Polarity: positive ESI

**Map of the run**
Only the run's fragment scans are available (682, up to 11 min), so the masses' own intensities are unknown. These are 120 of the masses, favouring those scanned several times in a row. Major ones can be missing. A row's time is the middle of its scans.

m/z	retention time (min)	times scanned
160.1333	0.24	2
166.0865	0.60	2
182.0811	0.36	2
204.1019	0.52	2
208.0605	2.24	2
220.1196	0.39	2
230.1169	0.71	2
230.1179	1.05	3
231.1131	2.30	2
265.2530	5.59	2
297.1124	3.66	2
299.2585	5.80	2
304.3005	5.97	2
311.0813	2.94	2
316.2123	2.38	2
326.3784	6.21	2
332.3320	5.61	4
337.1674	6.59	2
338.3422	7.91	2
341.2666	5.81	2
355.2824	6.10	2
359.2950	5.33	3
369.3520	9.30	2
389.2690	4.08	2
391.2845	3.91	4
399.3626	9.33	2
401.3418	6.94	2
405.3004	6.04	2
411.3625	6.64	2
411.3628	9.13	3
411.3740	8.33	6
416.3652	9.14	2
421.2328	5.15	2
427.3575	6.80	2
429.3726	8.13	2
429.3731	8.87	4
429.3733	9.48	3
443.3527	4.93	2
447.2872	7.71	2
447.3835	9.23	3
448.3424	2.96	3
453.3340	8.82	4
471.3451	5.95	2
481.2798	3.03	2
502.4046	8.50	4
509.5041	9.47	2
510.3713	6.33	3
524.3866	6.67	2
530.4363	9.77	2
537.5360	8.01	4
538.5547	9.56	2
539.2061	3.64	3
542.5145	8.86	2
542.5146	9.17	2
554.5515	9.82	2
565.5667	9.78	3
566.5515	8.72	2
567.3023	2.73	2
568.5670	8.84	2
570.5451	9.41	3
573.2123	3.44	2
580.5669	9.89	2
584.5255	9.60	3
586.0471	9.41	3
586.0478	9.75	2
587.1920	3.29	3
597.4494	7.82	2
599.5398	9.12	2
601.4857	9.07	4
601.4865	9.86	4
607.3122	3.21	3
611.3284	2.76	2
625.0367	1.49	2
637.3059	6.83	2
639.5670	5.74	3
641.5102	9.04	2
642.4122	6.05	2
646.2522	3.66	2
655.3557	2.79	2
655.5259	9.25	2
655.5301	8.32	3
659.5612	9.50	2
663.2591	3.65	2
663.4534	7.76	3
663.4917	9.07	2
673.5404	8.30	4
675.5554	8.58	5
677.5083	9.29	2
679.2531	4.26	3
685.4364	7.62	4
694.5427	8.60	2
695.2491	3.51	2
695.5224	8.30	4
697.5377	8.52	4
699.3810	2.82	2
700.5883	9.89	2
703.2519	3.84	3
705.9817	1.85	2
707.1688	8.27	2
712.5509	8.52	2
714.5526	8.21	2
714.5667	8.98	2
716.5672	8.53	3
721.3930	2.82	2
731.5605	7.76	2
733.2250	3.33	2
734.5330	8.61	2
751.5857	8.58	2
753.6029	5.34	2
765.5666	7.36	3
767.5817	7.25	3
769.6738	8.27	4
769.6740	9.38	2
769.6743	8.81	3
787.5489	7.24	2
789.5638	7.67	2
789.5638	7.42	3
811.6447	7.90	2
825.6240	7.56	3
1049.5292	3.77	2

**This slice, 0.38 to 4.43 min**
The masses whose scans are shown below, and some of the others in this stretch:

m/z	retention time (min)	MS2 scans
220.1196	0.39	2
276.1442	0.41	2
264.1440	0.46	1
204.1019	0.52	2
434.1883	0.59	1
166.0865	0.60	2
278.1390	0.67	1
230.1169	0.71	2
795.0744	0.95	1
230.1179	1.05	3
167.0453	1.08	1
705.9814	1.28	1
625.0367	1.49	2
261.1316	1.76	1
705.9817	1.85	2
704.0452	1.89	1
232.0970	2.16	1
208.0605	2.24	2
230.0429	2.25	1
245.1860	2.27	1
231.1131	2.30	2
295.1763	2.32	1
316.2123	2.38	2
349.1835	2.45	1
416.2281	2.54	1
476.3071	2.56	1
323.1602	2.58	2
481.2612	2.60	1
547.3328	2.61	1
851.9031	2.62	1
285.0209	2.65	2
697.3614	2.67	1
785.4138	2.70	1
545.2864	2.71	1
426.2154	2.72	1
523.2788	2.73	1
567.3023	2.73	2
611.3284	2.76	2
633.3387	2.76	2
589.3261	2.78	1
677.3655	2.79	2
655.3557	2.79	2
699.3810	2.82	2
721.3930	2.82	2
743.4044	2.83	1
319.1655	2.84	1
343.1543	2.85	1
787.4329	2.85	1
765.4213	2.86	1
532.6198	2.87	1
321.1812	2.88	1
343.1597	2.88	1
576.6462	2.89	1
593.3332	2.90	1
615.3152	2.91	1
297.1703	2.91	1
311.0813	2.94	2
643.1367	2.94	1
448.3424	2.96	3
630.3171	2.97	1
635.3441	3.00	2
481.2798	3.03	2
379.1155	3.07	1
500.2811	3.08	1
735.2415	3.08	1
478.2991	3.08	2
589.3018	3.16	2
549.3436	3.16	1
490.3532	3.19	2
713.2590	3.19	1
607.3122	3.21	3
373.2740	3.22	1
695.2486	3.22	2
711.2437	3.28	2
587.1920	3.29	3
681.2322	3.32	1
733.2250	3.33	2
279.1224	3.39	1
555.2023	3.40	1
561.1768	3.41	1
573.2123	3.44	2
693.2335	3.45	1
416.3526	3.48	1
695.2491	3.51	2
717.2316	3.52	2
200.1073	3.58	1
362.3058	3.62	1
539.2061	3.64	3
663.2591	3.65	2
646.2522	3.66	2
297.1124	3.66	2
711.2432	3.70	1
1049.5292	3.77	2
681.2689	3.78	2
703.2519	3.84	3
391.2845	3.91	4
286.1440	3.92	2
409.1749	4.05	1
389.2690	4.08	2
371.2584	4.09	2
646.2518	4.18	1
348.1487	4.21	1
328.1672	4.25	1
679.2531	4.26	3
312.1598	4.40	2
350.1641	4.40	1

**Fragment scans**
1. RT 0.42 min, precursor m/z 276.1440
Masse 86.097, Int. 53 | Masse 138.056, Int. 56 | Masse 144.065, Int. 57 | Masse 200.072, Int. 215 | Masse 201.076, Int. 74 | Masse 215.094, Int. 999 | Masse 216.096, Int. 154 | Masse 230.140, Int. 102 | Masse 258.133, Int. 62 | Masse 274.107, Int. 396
The ion is C12H22NO6+. A better scan would help confirm this. Much of the strong signal is not assigned to this ion.

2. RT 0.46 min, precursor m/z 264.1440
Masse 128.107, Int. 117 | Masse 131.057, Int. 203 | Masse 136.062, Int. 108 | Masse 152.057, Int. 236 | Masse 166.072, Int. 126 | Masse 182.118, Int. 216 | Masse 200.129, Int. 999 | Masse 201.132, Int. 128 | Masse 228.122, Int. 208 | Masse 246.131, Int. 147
C11H22NO6+; most likely C11H21NO6 as [M+H]+. No structure assigned. (p = 0.92). Likely class: Carboxylic acids and derivatives. A better scan would help confirm this.
Structure candidates for C11H21NO6 [M+H]+, most likely first:
  CC(C)CC(NCC(=O)C(O)C(O)CO)C(=O)O: 0.17
  CC(C)CC(NCC1(O)OCC(O)C1O)C(=O)O (in silico): 0.15
  none of these: 0.68

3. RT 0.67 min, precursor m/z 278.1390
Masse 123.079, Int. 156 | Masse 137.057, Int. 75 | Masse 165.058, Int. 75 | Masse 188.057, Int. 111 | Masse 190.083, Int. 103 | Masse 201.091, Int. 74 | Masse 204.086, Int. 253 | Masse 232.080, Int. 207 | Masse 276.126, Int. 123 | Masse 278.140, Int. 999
Tentative composition C15H20NO4+. Another ion of the same compound would help confirm this.

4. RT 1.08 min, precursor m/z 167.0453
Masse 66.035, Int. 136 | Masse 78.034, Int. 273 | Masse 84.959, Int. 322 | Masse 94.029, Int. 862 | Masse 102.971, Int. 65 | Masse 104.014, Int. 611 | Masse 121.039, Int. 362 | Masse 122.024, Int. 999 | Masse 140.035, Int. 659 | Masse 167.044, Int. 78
Tentatively 6-carbamoylpyridine-2-carboxylic acid, NC(=O)c1cccc(C(=O)O)n1 (C7H6N2O3, [M+H]+). (p = 0.69). Likely class: Pyridines and derivatives.
Structure candidates for C7H6N2O3 [M+H]+, most likely first:
  6-carbamoylpyridine-2-carboxylic acid, NC(=O)c1cccc(C(=O)O)n1: 0.69
  none of these: 0.31

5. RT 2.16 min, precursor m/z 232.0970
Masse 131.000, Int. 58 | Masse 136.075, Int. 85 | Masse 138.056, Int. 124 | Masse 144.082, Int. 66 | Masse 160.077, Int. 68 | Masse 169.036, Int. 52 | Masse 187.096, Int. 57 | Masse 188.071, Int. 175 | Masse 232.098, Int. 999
Tentative composition C13H14NO3+.

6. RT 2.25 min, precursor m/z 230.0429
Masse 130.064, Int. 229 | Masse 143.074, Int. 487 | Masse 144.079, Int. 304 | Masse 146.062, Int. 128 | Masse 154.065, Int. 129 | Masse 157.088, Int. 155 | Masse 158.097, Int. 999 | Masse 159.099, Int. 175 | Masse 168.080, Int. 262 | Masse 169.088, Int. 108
The ion is C10H9NNaO4+. Another ion of the same compound would help confirm this. Much of the strong signal is not assigned to this ion.

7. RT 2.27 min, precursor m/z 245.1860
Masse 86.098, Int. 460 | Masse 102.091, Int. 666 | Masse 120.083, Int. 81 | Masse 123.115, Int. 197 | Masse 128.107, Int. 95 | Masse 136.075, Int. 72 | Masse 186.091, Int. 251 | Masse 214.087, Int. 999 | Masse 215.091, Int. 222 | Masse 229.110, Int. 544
The ion is C12H25N2O3+. A better scan would help confirm this. Much of the strong signal is not assigned to this ion.

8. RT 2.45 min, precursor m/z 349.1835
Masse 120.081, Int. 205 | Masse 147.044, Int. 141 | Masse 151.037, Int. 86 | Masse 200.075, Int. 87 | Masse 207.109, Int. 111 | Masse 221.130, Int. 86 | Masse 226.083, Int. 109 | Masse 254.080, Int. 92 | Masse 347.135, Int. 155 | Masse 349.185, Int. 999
Fragments with one fitting formula: 120.081 C8H10N+. Commonly read as 120.081 (phenylalanine immonium), though other structures fit.

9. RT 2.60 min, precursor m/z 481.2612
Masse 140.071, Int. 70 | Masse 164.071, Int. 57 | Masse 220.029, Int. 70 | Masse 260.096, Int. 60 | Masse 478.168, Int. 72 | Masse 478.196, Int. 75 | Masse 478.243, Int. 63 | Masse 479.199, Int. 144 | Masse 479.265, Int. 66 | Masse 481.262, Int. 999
Tentative composition C20H42NaO11+. Another ion of the same compound would help confirm this.

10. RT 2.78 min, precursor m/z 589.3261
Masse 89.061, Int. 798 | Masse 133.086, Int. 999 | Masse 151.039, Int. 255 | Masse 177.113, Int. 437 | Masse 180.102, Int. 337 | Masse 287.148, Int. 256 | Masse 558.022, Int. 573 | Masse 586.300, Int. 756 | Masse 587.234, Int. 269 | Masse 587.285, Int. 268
Fragments with one fitting formula: 133.086 C6H13O3+. Commonly read as 133.086 (polyethylene glycol unit), though other structures fit.

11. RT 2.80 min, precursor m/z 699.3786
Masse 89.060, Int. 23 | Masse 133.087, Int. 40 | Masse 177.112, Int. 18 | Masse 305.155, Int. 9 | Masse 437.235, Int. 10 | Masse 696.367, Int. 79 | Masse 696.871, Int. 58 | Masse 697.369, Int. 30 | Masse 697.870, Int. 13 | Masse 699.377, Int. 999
Fragments with one fitting formula: 133.087 C6H13O3+, 89.060 C4H9O2+. Commonly read as 133.087 (polyethylene glycol unit), 89.060 (polyethylene glycol unit), though other structures fit.

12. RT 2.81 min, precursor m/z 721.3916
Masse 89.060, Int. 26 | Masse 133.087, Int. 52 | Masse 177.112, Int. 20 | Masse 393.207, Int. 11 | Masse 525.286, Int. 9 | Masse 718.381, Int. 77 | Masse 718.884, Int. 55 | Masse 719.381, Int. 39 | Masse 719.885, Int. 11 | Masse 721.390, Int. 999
Fragments with one fitting formula: 133.087 C6H13O3+, 89.060 C4H9O2+. Commonly read as 133.087 (polyethylene glycol unit), 89.060 (polyethylene glycol unit), though other structures fit.

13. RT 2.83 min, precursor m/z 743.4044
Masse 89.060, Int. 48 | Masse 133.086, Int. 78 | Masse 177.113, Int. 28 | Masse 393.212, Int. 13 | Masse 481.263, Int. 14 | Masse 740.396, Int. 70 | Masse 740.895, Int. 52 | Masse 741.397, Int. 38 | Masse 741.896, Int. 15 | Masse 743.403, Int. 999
Fragments with one fitting formula: 133.086 C6H13O3+, 89.060 C4H9O2+. Commonly read as 133.086 (polyethylene glycol unit), 89.060 (polyethylene glycol unit), though other structures fit.

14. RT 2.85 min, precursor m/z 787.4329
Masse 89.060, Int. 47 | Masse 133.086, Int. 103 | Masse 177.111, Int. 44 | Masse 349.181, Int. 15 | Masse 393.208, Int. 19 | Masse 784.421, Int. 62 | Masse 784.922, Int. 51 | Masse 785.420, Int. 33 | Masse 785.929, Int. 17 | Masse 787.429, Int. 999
Fragments with one fitting formula: 89.060 C4H9O2+. Commonly read as 89.060 (polyethylene glycol unit), though other structures fit.

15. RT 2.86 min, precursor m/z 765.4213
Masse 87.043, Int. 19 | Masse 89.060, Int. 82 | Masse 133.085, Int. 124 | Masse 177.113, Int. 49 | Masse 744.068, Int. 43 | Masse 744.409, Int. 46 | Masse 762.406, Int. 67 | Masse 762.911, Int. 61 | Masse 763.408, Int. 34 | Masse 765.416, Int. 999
Fragments with one fitting formula: 89.060 C4H9O2+. Commonly read as 89.060 (polyethylene glycol unit), though other structures fit.

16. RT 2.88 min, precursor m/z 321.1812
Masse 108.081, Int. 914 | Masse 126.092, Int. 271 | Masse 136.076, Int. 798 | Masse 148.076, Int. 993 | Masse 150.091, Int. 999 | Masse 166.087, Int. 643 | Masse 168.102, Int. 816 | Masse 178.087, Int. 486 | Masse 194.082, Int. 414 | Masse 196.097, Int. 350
C17H25N2O4+; most likely C17H24N2O4 as [M+H]+. No structure assigned. A better scan would help confirm this. (p = 0.82)

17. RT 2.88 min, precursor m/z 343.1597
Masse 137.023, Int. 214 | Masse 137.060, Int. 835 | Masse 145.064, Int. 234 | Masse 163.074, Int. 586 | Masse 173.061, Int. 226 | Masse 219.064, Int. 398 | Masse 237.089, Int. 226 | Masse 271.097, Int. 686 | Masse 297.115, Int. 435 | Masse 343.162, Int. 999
Not annotated.

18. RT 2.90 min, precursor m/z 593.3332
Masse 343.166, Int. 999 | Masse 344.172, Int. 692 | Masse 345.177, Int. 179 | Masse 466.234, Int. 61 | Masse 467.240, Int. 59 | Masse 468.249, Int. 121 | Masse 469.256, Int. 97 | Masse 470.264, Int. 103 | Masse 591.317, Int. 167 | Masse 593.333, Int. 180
C33H45N4O6+; most likely C33H44N4O6 as [M+H]+. No structure assigned. (p = 0.88). Likely class: Tetrapyrroles and derivatives.
Structure candidates for C33H44N4O6 [M+H]+, most likely first:
  CCC1=C(C)C(=O)NC1CC1=NC(=Cc2[nH]c(CC3NC(=O)C(CC)C3C)c(C)c2CCC(=O)O)C(CCC(=O)O)=C1C (in silico): 0.12
  CCC=C(C)C(Cc1[nH]c(C=C2N=C(CC3NC(=O)C(C)=C3CC)C(C)=C2CCC(=O)O)c(CCC(=O)O)c1C)NC=O: 0.04
  none of these: 0.84

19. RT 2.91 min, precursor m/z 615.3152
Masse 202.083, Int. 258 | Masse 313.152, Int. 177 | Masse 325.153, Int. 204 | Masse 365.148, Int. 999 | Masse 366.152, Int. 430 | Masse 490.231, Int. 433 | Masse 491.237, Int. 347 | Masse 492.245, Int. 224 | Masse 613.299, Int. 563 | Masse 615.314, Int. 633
Appears at about the same time as scan 18, and the two masses fit one molecule, C33H44N4O6, as [M+H]+ there and [M+Na]+ here. Tentatively Urobilinogen, CCC1=C(C)C(Cc2[nH]c(Cc3[nH]c(CC4NC(=O)C(C)=C4CC)c(C)c3CCC(=O)O)c(CCC(=O)O)c2C)NC1=O (C33H44N4O6, [M+Na]+). (p = 0.62). Likely class: Tetrapyrroles and derivatives.
Structure candidates for C33H44N4O6 [M+Na]+, most likely first:
  Urobilinogen, CCC1=C(C)C(Cc2[nH]c(Cc3[nH]c(CC4NC(=O)C(C)=C4CC)c(C)c3CCC(=O)O)c(CCC(=O)O)c2C)NC1=O: 0.62
  CCC1=C(C)C(Cc2[nH]c(Cc3[nH]c(CC4NC(=O)C(CC)=C4C)c(C)c3CCC(=O)O)c(CCC(=O)O)c2C)NC1=O: 0.05
  none of these: 0.33

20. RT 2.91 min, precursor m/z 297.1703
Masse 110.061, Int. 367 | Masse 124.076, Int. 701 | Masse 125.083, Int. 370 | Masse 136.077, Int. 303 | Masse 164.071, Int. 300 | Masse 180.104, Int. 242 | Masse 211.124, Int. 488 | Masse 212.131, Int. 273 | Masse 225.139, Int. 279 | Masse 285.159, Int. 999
Fragments with one fitting formula: 136.077 C8H10NO+, 125.083 C5H9N4+, 124.076 C7H10NO+. Commonly read as 136.077 (tyrosine immonium), though other structures fit.

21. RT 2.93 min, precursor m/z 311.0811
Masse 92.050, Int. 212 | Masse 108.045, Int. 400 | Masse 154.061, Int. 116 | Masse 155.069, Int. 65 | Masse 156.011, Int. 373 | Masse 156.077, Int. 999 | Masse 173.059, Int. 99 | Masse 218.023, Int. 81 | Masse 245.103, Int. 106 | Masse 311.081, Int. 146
Likely Sulfadimethoxine, COc1cc(NS(=O)(=O)c2ccc(N)cc2)nc(OC)n1 (C12H14N4O4S, [M+H]+). (p = 0.79). Likely class: Benzene and substituted derivatives.
Structure candidates for C12H14N4O4S [M+H]+, most likely first:
  Sulfadimethoxine, COc1cc(NS(=O)(=O)c2ccc(N)cc2)nc(OC)n1: 0.79
  sulphamoprine, COc1cc(OC)nc(NS(=O)(=O)c2ccc(N)cc2)n1: 0.09
  Sulfadoxine, COc1ncnc(NS(=O)(=O)c2ccc(N)cc2)c1OC: 0.05
  none of these: 0.07

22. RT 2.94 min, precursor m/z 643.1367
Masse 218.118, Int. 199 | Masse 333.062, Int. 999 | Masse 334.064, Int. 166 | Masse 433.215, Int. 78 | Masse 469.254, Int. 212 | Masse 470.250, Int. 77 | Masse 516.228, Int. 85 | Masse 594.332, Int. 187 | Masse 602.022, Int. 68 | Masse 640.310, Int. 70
Elutes with scan 21, and the two masses fit one molecule, C12H14N4O4S, as [M+H]+ there and [2M+Na]+ here. So this ion is probably C24H28N8NaO8S2+.

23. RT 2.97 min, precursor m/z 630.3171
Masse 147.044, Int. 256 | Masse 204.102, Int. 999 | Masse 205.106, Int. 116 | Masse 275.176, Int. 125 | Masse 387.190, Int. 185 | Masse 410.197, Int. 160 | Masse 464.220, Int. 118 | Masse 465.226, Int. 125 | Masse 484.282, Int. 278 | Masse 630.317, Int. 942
C36H44N3O7+; most likely C36H43N3O7 as [M+H]+. No structure assigned. A better scan would help confirm this. (p = 0.83)

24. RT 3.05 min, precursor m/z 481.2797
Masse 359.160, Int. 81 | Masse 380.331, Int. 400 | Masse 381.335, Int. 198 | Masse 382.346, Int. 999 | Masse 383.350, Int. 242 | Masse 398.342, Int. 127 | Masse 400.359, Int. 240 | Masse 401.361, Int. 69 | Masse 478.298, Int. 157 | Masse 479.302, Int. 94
Tentative composition C26H41O8+. A better scan would help confirm this. Much of the strong signal is not assigned to this ion.

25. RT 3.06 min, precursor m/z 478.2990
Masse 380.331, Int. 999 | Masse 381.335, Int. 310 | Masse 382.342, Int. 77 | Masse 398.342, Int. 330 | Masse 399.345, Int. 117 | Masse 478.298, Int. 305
Tentative composition C27H44NO4S+. (p = 0.63) Likely class: Steroids and steroid derivatives.

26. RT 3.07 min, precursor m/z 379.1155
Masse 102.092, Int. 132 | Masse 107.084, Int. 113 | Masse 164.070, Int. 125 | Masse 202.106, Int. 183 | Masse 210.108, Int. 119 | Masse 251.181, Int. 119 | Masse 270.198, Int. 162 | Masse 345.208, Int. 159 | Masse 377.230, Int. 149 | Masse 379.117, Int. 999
Tentative composition C20H20NaO6+. A better scan would help confirm this.

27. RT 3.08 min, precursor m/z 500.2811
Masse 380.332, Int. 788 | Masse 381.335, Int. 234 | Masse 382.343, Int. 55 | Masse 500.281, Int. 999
Tentative composition C27H43NNaO4S+.

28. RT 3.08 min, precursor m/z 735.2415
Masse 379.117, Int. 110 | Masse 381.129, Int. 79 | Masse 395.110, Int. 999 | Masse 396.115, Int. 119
Tentative composition C40H40NaO12+. A better scan would help confirm this. (p = 0.74).
Structure candidates for C20H20O6 [2M+Na]+, most likely first:
  Conidendrin, COc1cc(C2c3cc(O)c(OC)cc3CC3C(=O)OCC32)ccc1O: 0.16
  none of these: 0.84

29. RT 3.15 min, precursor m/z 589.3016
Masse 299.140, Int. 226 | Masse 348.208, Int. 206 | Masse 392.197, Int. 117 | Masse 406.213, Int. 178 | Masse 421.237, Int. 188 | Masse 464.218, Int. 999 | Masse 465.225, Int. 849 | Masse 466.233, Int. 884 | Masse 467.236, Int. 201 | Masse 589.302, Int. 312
C33H41N4O6+; most likely C33H40N4O6 as [M+H]+. No structure assigned. (p = 0.87). Likely class: Tetrapyrroles and derivatives.
Structure candidates for C33H40N4O6 [M+H]+, most likely first:
  CC=C1C(=CC2=NC(=Cc3[nH]c(CC4NC(=O)C(CC)=C4C)c(C)c3CCC(=O)O)C(CCC(=O)O)=C2C)NC(=O)C1C (in silico): 0.13
  none of these: 0.87

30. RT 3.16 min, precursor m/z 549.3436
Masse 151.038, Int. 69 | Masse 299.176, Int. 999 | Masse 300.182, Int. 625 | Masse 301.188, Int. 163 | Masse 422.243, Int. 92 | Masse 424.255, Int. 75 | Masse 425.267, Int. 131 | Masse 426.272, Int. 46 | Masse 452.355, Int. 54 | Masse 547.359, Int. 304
C32H45N4O4+; most likely C32H44N4O4 as [M+H]+. No structure assigned. (p = 0.89) Likely class: Tetrapyrroles and derivatives. A better scan would help confirm this.

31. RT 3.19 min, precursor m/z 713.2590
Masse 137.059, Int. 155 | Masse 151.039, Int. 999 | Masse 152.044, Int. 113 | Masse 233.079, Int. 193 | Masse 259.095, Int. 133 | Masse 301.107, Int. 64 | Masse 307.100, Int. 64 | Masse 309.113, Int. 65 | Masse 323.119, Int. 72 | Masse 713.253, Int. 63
Tentative composition C40H41O12+. Another ion of the same compound would help confirm this. (p = 0.55)

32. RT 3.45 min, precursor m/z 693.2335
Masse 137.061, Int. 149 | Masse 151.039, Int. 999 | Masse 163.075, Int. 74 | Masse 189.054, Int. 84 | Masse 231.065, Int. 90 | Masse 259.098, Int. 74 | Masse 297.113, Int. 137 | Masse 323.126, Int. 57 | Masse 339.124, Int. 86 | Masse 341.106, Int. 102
Tentative composition C40H37O11+. Another ion of the same compound would help confirm this. (p = 0.53)

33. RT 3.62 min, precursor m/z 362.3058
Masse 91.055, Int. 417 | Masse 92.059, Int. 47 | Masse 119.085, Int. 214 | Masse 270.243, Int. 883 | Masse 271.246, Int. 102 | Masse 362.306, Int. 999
[M]+ of C23H40NO2; a weak lead is C[N+](C)(CCCCCCCCCCCCCC(=O)O)Cc1ccccc1 or something close to it. (p = 0.59)

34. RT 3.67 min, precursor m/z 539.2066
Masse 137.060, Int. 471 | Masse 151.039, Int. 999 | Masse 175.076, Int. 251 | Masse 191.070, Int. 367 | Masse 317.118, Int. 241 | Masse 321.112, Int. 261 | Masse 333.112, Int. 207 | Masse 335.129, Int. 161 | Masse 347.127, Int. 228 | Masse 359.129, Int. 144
Tentative formulas, best first: C25H35N2O9S+, score 0.12.

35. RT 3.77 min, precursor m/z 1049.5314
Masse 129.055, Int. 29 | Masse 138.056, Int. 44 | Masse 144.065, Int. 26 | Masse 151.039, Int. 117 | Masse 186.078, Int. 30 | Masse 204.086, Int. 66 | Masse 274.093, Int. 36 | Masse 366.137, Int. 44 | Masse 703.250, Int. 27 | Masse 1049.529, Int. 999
The ion is C52H82NaO20+. Another ion of the same compound would help confirm this.

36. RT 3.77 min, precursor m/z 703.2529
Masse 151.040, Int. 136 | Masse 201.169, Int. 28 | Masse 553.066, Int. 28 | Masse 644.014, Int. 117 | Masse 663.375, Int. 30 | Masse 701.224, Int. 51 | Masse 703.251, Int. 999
Tentative composition C40H40NaO10+. A better scan would help confirm this.

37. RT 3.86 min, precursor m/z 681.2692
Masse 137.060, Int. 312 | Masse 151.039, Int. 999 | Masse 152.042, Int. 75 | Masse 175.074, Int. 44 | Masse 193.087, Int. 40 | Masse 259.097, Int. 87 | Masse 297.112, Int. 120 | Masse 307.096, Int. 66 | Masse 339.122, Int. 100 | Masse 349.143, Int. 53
Tentatively Ramonanin B, (rel)-, C=C1C(c2ccc(O)c(OC)c2)OC(c2ccc(O)c(OC)c2)C12CCC1=C(C2)C(c2ccc(O)c(OC)c2)OC1c1ccc(O)c(OC)c1 (C40H40O10, [M+H]+). (p = 0.68).
Structure candidates for C40H40O10 [M+H]+, most likely first:
  Ramonanin B, (rel)-, C=C1C(c2ccc(O)c(OC)c2)OC(c2ccc(O)c(OC)c2)C12CCC1=C(C2)C(c2ccc(O)c(OC)c2)OC1c1ccc(O)c(OC)c1: 0.68
  none of these: 0.32

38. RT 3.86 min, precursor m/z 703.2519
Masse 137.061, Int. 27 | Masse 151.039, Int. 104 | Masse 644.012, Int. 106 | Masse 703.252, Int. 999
Comes out with scan 37, and the two masses fit one molecule, C40H40O10, as [M+H]+ there and [M+Na]+ here. That would make the ion C40H40NaO10+.
Structure candidates for C40H40O10 [M+Na]+, most likely first:
  Ramonanin B, (rel)-, C=C1C(c2ccc(O)c(OC)c2)OC(c2ccc(O)c(OC)c2)C12CCC1=C(C2)C(c2ccc(O)c(OC)c2)OC1c1ccc(O)c(OC)c1: 0.27
  C=C1C(c2ccc(O)c(OC)c2)OC(c2ccc(O)c(OC)c2)C12CCC1=C(C2)C(c2ccc(O)c(CO)c2)OC1c1ccc(O)c(CO)c1: 0.03
  none of these: 0.70

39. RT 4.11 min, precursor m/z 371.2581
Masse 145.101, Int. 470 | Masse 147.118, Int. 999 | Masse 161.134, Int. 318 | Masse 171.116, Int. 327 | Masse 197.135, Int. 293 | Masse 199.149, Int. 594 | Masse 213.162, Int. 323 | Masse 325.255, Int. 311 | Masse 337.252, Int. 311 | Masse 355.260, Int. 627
The ion is C24H35O3+. A better scan would help confirm this.

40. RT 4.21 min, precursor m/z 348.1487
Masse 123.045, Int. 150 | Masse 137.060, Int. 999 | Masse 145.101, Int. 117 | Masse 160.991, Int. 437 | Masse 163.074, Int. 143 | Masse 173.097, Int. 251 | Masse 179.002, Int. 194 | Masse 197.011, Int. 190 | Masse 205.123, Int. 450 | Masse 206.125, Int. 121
Reads as calcium adduct ion (CaC17H26NO4+). (p = 0.52)

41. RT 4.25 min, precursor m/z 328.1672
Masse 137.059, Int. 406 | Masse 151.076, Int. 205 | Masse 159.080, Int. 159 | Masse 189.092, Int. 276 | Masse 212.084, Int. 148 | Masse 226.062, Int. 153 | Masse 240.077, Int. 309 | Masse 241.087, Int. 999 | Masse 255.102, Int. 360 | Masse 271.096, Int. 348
Reads as calcium adduct ion (CaC14H28N2O4+). (p = 0.60)

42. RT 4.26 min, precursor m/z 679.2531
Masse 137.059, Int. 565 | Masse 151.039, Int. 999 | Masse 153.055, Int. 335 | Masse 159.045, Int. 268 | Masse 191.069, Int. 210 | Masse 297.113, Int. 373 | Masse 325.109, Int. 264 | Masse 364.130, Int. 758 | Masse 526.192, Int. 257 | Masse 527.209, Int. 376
Fragments with one fitting formula: 153.055 C8H9O3+.

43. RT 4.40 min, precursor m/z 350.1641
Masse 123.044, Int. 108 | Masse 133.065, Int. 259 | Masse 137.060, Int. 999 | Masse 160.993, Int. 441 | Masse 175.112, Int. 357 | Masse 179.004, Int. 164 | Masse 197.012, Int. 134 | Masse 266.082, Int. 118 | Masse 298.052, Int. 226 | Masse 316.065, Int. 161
Fragments with one fitting formula: 123.044 C7H7O2+.

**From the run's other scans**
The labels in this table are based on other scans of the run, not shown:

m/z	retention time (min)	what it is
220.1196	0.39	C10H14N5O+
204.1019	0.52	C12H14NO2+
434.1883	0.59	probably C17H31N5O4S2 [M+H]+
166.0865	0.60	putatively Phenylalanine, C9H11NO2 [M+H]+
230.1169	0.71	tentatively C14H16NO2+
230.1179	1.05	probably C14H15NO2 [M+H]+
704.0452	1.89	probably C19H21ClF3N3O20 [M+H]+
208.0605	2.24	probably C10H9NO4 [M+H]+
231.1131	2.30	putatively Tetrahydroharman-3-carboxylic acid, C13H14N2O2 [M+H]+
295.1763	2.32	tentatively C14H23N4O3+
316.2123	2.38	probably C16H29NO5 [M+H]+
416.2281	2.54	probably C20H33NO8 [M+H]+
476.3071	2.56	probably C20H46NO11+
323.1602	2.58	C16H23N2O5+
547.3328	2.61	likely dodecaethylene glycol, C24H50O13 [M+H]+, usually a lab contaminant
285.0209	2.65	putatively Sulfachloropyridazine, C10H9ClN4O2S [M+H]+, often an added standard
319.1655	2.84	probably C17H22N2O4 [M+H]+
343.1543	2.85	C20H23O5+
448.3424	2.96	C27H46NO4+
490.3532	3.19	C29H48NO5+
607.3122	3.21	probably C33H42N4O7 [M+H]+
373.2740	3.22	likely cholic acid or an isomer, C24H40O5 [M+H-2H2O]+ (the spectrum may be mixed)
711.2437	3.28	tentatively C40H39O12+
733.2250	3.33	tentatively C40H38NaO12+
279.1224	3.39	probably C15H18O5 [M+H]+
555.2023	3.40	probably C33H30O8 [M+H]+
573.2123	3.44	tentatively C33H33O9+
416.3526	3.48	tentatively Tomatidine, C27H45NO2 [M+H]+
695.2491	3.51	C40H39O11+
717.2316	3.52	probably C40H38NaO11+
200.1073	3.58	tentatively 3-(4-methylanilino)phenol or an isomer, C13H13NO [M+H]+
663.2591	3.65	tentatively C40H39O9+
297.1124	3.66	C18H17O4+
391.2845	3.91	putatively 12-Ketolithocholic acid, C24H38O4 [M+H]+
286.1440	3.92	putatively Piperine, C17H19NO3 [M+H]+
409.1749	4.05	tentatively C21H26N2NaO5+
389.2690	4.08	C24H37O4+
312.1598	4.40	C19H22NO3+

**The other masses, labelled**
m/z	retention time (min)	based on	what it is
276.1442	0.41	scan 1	probably C12H22NO6+ (the spectrum may be mixed)
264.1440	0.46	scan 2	probably C11H21NO6 [M+H]+
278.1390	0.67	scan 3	tentatively C15H20NO4+
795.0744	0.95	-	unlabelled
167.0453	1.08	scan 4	tentatively 6-carbamoylpyridine-2-carboxylic acid, C7H6N2O3 [M+H]+
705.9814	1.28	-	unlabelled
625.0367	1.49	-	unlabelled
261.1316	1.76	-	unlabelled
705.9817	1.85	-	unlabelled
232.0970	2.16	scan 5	tentatively C13H14NO3+
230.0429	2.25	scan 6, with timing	probably [M+Na]+ of the molecule that gives 208.0605 (C10H9NO4)
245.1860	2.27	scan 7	probably C12H25N2O3+ (the spectrum may be mixed)
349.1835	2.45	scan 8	unlabelled
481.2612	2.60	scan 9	tentatively C20H42NaO11+
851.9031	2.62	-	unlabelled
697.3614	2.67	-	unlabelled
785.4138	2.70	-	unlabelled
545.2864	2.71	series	probably an ethoxylated polymer, in a series 44.026 Da apart in neutral mass
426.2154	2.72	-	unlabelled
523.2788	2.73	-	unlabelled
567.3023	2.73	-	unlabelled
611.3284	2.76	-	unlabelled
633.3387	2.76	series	probably an ethoxylated polymer, in a series 44.026 Da apart in neutral mass
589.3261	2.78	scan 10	unlabelled
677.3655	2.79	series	probably an ethoxylated polymer, in a series 44.026 Da apart in neutral mass
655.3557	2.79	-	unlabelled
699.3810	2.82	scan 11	unlabelled
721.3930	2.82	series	probably an ethoxylated polymer, in a series 44.026 Da apart in neutral mass
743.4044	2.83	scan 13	unlabelled
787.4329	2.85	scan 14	unlabelled
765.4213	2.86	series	probably an ethoxylated polymer, in a series 44.026 Da apart in neutral mass
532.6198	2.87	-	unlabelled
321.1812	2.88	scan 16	probably C17H24N2O4 [M+H]+
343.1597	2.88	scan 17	unlabelled
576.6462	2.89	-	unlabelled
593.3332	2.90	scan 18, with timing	probably [M+H]+ of the molecule that gives 615.3152 (tentatively Urobilinogen)
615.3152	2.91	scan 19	tentatively Urobilinogen, C33H44N4O6 [M+Na]+
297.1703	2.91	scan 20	unlabelled
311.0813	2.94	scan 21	likely Sulfadimethoxine, C12H14N4O4S [M+H]+, often an added standard
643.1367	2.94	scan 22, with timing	probably [2M+Na]+ of the molecule that gives 311.0813 (likely Sulfadimethoxine), often an added standard
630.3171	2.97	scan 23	probably C36H43N3O7 [M+H]+
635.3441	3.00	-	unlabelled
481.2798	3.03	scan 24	tentatively C26H41O8+ (the spectrum may be mixed)
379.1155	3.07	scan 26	tentatively C20H20NaO6+
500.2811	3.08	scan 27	tentatively C27H43NNaO4S+
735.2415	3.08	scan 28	tentatively C40H40NaO12+
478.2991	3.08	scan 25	tentatively C27H44NO4S+
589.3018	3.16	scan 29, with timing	probably [M+H-H2O]+ of the molecule that gives 607.3122 (C33H42N4O7)
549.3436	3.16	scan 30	probably C32H44N4O4 [M+H]+
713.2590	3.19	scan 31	tentatively C40H41O12+
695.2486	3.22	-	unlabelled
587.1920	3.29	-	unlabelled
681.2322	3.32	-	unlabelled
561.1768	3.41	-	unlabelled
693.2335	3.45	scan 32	tentatively C40H37O11+
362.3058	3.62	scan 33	tentatively C[N+](C)(CCCCCCCCCCCCCC(=O)O)Cc1ccccc1 or an isomer, C23H40NO2 [M]+
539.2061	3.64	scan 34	unlabelled
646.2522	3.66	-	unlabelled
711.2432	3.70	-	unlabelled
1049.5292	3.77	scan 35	probably C52H82NaO20+
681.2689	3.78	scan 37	tentatively Ramonanin B, (rel)-, C40H40O10 [M+H]+
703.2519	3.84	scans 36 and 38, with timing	probably [M+Na]+ of the molecule that gives 681.2689 (tentatively Ramonanin B, (rel)-)
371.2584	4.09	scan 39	probably C24H35O3+
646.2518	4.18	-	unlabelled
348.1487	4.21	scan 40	probably a calcium adduct ion
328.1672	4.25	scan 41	probably a calcium adduct ion
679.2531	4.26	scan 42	unlabelled
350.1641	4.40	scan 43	unlabelled

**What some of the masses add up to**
- At 2.24 min, 2 masses probably come from one molecule, C10H9NO4: 208.0605 [M+H]+ and 230.0429 [M+Na]+.
- At 2.91 min, 2 masses probably come from one molecule, tentatively Urobilinogen (C33H44N4O6): 615.3152 [M+Na]+ and 593.3332 [M+H]+.
- At 2.94 min, 2 masses probably come from one molecule, likely Sulfadimethoxine (C12H14N4O4S), often an added standard: 311.0813 [M+H]+ and 643.1367 [2M+Na]+.
- At 3.21 min, 2 masses probably come from one molecule, C33H42N4O7: 607.3122 [M+H]+ and 589.3018 [M+H-H2O]+.
- At 3.78 min, 2 masses probably come from one molecule, tentatively Ramonanin B, (rel)- (C40H40O10): 681.2689 [M+H]+ and 703.2519 [M+Na]+.